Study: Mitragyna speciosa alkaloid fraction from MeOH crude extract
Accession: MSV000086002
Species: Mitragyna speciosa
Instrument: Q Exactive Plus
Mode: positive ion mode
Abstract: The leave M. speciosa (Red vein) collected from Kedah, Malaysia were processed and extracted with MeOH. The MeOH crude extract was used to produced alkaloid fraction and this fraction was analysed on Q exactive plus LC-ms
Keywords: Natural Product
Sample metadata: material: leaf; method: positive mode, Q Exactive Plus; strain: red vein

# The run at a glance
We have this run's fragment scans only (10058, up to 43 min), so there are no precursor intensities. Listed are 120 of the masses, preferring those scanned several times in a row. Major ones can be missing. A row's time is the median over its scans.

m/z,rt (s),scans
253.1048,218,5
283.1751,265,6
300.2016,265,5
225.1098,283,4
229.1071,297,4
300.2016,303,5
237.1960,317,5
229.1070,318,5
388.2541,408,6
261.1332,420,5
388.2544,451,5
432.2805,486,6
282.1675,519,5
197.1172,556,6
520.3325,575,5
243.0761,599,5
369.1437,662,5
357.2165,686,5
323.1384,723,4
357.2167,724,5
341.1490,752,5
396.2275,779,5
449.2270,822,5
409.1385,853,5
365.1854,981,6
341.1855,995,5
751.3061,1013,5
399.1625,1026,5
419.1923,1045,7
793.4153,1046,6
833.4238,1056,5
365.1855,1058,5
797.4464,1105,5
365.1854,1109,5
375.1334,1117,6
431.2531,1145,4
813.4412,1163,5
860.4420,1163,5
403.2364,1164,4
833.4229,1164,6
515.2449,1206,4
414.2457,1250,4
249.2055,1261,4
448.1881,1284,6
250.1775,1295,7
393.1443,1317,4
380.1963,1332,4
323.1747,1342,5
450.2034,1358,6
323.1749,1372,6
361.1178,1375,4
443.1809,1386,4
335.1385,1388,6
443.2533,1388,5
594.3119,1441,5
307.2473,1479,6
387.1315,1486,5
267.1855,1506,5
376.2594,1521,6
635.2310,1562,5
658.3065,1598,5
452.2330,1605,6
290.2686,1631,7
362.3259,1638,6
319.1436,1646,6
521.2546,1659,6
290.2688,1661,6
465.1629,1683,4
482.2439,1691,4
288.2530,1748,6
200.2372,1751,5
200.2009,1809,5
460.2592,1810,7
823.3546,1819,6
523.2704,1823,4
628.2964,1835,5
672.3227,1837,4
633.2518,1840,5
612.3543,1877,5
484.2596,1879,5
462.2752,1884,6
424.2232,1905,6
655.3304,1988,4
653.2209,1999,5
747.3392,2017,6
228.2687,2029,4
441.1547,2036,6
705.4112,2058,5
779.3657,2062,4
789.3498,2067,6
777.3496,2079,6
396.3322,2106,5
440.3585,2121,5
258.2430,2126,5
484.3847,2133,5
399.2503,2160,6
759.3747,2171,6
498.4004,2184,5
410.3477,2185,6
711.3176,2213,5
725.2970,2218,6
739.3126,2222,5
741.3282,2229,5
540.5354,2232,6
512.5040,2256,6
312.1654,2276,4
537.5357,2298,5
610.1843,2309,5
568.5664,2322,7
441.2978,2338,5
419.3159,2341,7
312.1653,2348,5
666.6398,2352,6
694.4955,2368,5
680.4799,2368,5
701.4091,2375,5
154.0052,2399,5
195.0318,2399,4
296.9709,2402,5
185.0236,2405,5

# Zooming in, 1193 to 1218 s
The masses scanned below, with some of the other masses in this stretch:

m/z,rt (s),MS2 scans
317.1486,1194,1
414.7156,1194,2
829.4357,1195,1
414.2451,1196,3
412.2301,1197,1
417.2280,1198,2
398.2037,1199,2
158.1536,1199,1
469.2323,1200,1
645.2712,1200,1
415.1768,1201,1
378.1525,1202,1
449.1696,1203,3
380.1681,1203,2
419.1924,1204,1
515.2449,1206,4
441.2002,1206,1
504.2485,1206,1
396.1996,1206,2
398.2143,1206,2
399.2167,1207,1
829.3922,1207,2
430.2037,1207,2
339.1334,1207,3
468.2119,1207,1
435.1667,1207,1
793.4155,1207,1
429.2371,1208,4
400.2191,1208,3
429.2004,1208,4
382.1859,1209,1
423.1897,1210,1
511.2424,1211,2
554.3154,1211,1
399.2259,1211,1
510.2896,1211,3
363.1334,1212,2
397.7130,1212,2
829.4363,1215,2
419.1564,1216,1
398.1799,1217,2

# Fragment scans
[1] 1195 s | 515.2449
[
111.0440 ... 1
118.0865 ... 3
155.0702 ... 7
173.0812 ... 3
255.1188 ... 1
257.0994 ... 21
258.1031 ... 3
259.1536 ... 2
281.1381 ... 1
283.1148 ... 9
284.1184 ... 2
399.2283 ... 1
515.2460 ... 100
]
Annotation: Likely formula C23H40O11 ([M+Na]+, ion C23H40NaO11+). Estimated probability 0.91. Class: Carboxylic acids and derivatives. This ion alone may not settle the call.
Assigned peaks: 111.0440 C6H7O2+; 155.0702 C8H11O3+; 173.0812 C8H13O4+; 257.0994 C10H18NaO6+; 259.1536 C13H23O5+; 281.1381 C15H21O5+; 283.1148 C12H20NaO6+; 515.2460 C23H40NaO11+ (precursor)

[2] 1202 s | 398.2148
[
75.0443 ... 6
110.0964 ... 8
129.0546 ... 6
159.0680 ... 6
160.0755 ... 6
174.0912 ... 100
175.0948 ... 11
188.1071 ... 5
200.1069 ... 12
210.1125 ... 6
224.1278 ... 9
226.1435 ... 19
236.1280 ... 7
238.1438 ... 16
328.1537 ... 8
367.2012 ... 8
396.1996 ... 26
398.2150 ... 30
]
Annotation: Likely formula C23H28N2O4 ([M+H]+, ion C23H29N2O4+). What was isolated is the M+1 isotope of that ion. Estimated probability 0.84.

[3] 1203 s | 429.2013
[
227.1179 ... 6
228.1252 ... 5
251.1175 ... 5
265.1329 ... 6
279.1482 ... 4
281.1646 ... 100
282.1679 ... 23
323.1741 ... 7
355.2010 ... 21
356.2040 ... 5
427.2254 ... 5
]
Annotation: Likely formula C23H28N2O6 ([M+H]+, ion C23H29N2O6+). Estimated probability 0.72.
Assigned peaks: 227.1179 C14H15N2O+; 251.1175 C16H15N2O+; 265.1329 C17H17N2O+; 279.1482 C18H19N2O+; 281.1646 C18H21N2O+; 323.1741 C20H23N2O2+; 355.2010 C21H27N2O3+ (C2H2O3 lost)

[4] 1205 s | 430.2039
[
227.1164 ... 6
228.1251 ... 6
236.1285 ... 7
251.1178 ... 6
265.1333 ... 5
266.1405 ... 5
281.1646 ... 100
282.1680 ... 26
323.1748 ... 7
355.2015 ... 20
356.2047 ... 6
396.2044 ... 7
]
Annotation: Tentative composition C23H29N2O6+. What was isolated is the M+1 isotope of that ion. Estimated probability 0.71.

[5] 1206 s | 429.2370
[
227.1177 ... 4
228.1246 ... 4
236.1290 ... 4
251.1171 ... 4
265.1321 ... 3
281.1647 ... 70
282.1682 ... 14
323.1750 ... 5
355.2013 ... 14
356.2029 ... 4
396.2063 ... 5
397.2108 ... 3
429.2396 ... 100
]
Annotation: Tentative formulas, best first: C24H33N2O5+ 0.11.

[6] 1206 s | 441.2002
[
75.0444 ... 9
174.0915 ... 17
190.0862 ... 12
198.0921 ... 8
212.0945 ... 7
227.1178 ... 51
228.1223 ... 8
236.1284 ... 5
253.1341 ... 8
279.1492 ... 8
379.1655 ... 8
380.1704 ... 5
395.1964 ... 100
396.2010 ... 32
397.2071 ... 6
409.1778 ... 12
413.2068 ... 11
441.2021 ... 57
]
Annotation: Precursor loses CO to 413.2068, CH2O2 to 395.1964. By mass alone: 75.0444 C3H7O2+.

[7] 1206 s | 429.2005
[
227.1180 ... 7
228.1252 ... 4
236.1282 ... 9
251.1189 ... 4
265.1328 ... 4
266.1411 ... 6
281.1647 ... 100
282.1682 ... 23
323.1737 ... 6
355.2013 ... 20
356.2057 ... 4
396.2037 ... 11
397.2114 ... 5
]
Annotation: Likely formula C23H28N2O6 ([M+H]+, ion C23H29N2O6+). Estimated probability 0.72.
Assigned peaks: 227.1180 C14H15N2O+; 236.1282 C13H18NO3+; 251.1189 C16H15N2O+; 265.1328 C17H17N2O+; 281.1647 C18H21N2O+; 355.2013 C21H27N2O3+ (C2H2O3 lost)

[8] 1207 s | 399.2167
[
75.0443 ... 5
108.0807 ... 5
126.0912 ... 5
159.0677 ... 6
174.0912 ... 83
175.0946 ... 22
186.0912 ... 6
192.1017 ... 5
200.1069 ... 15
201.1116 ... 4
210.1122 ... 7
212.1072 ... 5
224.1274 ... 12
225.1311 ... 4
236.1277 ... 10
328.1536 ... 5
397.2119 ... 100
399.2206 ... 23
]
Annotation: By mass alone: 108.0807 C7H10N+, 75.0443 C3H7O2+.

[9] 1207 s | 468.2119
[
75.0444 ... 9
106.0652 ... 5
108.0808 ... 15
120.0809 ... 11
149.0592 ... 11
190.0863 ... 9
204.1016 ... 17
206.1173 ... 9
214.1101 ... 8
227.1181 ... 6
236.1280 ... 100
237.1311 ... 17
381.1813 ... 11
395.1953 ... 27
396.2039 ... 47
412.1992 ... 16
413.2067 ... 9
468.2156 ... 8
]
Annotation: Tentative formulas, best first: C25H30N3O6+ 0.28. By mass alone: 120.0809 C8H10N+, 108.0808 C7H10N+, 75.0444 C3H7O2+.

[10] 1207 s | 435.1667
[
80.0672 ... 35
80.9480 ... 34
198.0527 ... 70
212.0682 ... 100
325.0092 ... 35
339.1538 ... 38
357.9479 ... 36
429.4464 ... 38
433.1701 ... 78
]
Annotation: Tentative composition C23H28KN2O4+. This ion alone may not settle the call.

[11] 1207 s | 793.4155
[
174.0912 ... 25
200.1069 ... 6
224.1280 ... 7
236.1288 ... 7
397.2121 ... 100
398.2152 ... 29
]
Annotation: Tentative composition C46H57N4O8+. Estimated probability 0.84.
Assigned peaks: 174.0912 C11H12NO+; 200.1069 C13H14NO+; 224.1280 C12H18NO3+; 236.1288 C13H18NO3+; 397.2121 C23H29N2O4+

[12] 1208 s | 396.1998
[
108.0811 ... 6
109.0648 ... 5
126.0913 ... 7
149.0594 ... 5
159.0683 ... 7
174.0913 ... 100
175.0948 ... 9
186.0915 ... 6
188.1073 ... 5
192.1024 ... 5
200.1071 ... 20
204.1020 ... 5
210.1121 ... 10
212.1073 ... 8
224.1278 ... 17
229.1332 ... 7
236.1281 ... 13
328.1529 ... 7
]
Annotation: Tentative composition C23H27N2O4+. What was isolated is the M+1 isotope of that ion. Estimated probability 0.86.

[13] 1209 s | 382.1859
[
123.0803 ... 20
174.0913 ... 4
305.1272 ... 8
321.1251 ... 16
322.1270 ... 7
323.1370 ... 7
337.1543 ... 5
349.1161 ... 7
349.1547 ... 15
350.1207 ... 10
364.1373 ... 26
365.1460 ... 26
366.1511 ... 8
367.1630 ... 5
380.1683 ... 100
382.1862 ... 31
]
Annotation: Tentative formulas, best first: C19H28NO7+ 0.26.

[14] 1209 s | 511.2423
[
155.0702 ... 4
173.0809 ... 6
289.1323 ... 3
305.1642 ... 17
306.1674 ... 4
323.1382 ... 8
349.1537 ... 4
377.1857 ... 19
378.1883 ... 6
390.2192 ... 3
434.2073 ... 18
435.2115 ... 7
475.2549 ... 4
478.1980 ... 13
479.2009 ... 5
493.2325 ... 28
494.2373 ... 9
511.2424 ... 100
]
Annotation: Tentative formulas, best first: C26H36N2NaO7+ 0.28. Precursor loses H2O to 493.2325.

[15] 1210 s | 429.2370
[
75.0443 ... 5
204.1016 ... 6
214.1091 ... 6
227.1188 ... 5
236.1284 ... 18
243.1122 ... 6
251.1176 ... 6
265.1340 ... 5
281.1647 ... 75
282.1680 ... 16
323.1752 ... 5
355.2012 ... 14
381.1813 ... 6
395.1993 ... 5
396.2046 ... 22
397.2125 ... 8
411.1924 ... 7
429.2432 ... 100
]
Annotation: Tentative formulas, best first: C24H33N2O5+ 0.11. Precursor loses CH4O to 397.2125. By mass alone: 75.0443 C3H7O2+.

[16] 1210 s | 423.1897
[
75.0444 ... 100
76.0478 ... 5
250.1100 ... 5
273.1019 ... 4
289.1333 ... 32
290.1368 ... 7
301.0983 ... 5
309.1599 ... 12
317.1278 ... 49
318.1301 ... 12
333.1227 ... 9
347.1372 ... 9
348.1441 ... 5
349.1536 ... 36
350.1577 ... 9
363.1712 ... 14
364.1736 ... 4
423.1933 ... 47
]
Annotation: Tentative composition C24H27N2O5+. Estimated probability 0.71.
Assigned peaks: 75.0444 C3H7O2+; 273.1019 C18H13N2O+; 289.1333 C19H17N2O+; 309.1599 C19H21N2O2+; 317.1278 C20H17N2O2+; 333.1227 C20H17N2O3+ (C4H10O2 lost); 347.1372 C21H19N2O3+ (C3H8O2 lost); 349.1536 C21H21N2O3+ (C3H6O2 lost); 363.1712 C22H23N2O3+ (C2H4O2 lost); 423.1933 C24H27N2O5+ (precursor)

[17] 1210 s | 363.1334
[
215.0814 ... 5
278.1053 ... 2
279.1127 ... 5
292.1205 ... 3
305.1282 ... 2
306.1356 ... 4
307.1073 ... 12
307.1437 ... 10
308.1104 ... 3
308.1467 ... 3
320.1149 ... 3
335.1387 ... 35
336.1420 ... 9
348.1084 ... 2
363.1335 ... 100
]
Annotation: The ion is C21H19N2O4+. Estimated probability 0.99.
Assigned peaks: 215.0814 C12H11N2O2+; 279.1127 C17H15N2O2+ (C4H4O2 lost); 305.1282 C19H17N2O2+ (C2H2O2 lost); 306.1356 C19H18N2O2+•; 307.1073 C18H15N2O3+ (C3H4O lost); 307.1437 C19H19N2O2+ (C2O2 lost); 335.1387 C20H19N2O3+ (CO lost); 363.1335 C21H19N2O4+ (precursor)

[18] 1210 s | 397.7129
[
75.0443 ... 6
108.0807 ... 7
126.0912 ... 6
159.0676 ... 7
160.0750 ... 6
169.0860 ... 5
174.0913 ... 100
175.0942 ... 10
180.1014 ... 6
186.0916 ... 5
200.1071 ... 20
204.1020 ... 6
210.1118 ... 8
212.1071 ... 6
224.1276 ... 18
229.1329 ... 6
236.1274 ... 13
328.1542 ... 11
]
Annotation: By mass alone: 108.0807 C7H10N+, 75.0443 C3H7O2+.

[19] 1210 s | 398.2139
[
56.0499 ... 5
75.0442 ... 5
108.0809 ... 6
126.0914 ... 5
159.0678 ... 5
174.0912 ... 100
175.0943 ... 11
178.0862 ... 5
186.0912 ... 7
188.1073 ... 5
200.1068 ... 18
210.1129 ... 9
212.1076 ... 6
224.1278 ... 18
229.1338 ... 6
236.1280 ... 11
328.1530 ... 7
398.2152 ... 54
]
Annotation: By mass alone: 108.0809 C7H10N+, 75.0442 C3H7O2+.

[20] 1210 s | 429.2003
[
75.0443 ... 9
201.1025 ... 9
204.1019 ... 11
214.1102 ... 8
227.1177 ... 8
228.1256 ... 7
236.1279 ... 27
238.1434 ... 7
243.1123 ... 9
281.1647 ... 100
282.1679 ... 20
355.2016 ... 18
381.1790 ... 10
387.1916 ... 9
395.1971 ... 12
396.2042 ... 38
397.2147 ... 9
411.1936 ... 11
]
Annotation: Likely formula C23H28N2O6 ([M+H]+, ion C23H29N2O6+). Estimated probability 0.70.
Assigned peaks: 75.0443 C3H7O2+; 201.1025 C12H13N2O+; 204.1019 C12H14NO2+; 227.1177 C14H15N2O+; 236.1279 C13H18NO3+; 238.1434 C13H20NO3+; 243.1123 C14H15N2O2+; 281.1647 C18H21N2O+; 355.2016 C21H27N2O3+ (C2H2O3 lost); 381.1790 C22H25N2O4+ (CH4O2 lost); 387.1916 C21H27N2O5+ (C2H2O lost); 411.1936 C23H27N2O5+ (H2O lost)

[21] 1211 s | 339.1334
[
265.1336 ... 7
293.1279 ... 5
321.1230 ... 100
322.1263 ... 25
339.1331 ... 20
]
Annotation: Likely formula C19H18N2O4 ([M+H]+, ion C19H19N2O4+). Estimated probability 0.97.
Assigned peaks: 265.1336 C17H17N2O+ (C2H2O3 lost); 293.1279 C18H17N2O2+ (CH2O2 lost); 321.1230 C19H17N2O3+ (H2O lost); 339.1331 C19H19N2O4+ (precursor)

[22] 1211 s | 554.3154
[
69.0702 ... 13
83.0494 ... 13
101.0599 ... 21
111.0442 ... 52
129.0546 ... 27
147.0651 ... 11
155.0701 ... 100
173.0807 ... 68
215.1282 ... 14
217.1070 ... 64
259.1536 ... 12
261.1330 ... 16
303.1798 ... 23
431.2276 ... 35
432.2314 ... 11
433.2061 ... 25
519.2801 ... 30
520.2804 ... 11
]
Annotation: Tentative composition C25H48NO12+. Estimated probability 0.58.
Assigned peaks: 69.0702 C5H9+; 83.0494 C5H7O+; 101.0599 C5H9O2+; 111.0442 C6H7O2+; 129.0546 C6H9O3+; 147.0651 C6H11O4+; 155.0701 C8H11O3+; 173.0807 C8H13O4+; 215.1282 C11H19O4+; 217.1070 C10H17O5+; 259.1536 C13H23O5+; 261.1330 C12H21O6+; 303.1798 C15H27O6+; 519.2801 C25H43O11+ (H2O + NH3 lost)

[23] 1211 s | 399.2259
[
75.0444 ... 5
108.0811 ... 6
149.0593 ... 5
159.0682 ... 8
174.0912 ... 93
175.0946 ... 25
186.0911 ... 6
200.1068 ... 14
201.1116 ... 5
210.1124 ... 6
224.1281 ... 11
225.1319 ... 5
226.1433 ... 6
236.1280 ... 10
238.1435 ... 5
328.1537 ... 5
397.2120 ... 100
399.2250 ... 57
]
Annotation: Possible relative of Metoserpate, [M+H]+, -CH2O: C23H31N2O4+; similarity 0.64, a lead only. Tentative formulas, best first: C23H31N2O4+ 0.10. By mass alone: 108.0811 C7H10N+, 75.0444 C3H7O2+.

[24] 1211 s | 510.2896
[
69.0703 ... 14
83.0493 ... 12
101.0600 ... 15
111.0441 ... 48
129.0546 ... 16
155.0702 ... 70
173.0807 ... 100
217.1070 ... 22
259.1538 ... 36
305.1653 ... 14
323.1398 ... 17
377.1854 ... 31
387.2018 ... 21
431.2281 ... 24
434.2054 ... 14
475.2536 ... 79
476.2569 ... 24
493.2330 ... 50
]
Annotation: The ion is C23H44NO11+. Estimated probability 0.99. Class: Carboxylic acids and derivatives.
Assigned peaks: 69.0703 C5H9+; 83.0493 C5H7O+; 101.0600 C5H9O2+; 111.0441 C6H7O2+; 129.0546 C6H9O3+; 155.0702 C8H11O3+; 173.0807 C8H13O4+; 217.1070 C10H17O5+; 259.1538 C13H23O5+; 377.1854 C20H27NO6+•; 431.2281 C21H35O9+; 475.2536 C23H39O10+ (H2O + NH3 lost)

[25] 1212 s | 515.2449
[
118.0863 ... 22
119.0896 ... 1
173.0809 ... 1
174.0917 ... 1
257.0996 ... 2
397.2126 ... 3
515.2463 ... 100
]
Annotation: The ion is C23H40NaO11+. This ion alone may not settle the call.

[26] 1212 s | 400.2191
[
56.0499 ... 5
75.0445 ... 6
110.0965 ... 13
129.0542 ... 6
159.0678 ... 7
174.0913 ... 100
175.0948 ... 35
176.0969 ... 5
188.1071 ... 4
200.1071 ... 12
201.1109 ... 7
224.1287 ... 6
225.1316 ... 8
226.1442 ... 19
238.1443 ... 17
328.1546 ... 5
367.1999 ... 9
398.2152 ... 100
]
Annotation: By mass alone: 110.0965 C7H12N+, 75.0445 C3H7O2+, 56.0499 C3H6N+.

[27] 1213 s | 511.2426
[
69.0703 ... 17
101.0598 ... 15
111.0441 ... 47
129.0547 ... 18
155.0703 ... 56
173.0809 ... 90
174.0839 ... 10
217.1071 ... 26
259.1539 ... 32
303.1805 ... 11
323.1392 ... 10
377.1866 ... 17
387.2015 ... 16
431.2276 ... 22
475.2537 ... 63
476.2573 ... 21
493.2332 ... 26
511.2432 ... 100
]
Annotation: Precursor loses H2O to 493.2332. By mass alone: 69.0703 C5H9+.

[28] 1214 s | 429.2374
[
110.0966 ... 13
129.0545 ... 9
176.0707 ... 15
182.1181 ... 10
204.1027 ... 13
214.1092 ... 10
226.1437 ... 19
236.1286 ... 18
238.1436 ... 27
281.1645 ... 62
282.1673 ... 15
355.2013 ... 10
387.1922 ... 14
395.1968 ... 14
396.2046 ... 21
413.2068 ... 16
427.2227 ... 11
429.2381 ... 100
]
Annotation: Tentative formulas, best first: C24H33N2O5+ 0.21. Precursor loses C3H6 to 387.1922. By mass alone: 110.0966 C7H12N+.

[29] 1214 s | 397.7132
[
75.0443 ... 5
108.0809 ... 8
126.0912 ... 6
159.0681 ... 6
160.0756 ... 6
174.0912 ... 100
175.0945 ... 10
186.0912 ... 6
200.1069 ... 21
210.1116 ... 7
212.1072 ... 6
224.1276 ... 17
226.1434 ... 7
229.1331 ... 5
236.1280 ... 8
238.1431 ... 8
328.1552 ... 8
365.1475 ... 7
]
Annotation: By mass alone: 108.0809 C7H10N+, 75.0443 C3H7O2+.

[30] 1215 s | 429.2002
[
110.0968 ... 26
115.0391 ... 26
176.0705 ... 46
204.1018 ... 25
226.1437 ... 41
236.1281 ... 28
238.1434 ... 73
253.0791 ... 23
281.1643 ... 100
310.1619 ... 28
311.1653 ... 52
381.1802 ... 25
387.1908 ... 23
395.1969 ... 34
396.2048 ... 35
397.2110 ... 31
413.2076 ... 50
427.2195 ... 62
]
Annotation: Precursor loses C2H2O to 387.1908. By mass alone: 115.0391 C5H7O3+, 110.0968 C7H12N+.

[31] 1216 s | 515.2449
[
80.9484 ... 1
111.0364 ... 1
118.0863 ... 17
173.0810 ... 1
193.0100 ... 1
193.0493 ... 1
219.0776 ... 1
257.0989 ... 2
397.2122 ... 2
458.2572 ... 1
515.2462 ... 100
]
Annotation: The ion is C23H40NaO11+. This ion alone may not settle the call.

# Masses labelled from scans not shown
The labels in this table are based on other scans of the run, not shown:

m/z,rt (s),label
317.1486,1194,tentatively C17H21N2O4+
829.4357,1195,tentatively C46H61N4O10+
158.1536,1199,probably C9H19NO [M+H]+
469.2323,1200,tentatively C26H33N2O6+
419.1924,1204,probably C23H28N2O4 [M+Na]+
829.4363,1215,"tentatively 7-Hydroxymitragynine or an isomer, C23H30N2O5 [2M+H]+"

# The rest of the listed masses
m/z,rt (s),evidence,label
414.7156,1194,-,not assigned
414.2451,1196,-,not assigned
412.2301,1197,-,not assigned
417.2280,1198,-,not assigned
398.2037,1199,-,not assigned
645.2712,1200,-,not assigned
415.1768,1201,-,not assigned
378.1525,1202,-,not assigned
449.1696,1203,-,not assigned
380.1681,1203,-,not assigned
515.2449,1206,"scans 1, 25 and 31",probably C23H40O11 [M+Na]+
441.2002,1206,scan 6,not assigned
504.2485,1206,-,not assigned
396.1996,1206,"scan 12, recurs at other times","perhaps an isotope peak of C23H27N2O4+ (perhaps background, or a peak's tail)"
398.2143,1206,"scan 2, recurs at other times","perhaps an isotope peak of C23H29N2O4+ (perhaps background, or a peak's tail)"
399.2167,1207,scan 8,not assigned
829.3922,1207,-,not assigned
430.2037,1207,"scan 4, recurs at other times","perhaps an isotope peak of C23H29N2O6+ (perhaps background, or a peak's tail)"
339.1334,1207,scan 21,probably C19H18N2O4 [M+H]+
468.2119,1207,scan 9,not assigned
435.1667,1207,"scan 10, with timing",probably [M+K]+ of the molecule that gives 419.1924 (C23H28N2O4)
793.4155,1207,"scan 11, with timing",probably [2M+H]+ of the molecule that gives 419.1924 (C23H28N2O4)
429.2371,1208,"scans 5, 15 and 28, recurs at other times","not assigned (perhaps background, or a peak's tail)"
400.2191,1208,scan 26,not assigned
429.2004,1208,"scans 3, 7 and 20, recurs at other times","probably C23H28N2O6 [M+H]+ (perhaps background, or a peak's tail)"
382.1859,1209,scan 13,not assigned
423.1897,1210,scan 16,tentatively C24H27N2O5+
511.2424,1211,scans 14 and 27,not assigned
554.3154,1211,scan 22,tentatively C25H48NO12+
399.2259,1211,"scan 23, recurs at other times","not assigned (perhaps background, or a peak's tail)"
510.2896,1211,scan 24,C23H44NO11+
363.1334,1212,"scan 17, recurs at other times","C21H19N2O4+ (perhaps background, or a peak's tail)"
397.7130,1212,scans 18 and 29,not assigned
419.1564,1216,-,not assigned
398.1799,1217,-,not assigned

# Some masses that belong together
- At 1204 s, 3 masses probably come from one molecule, C23H28N2O4: 419.1924 [M+Na]+, 435.1667 [M+K]+ and 793.4155 [2M+H]+.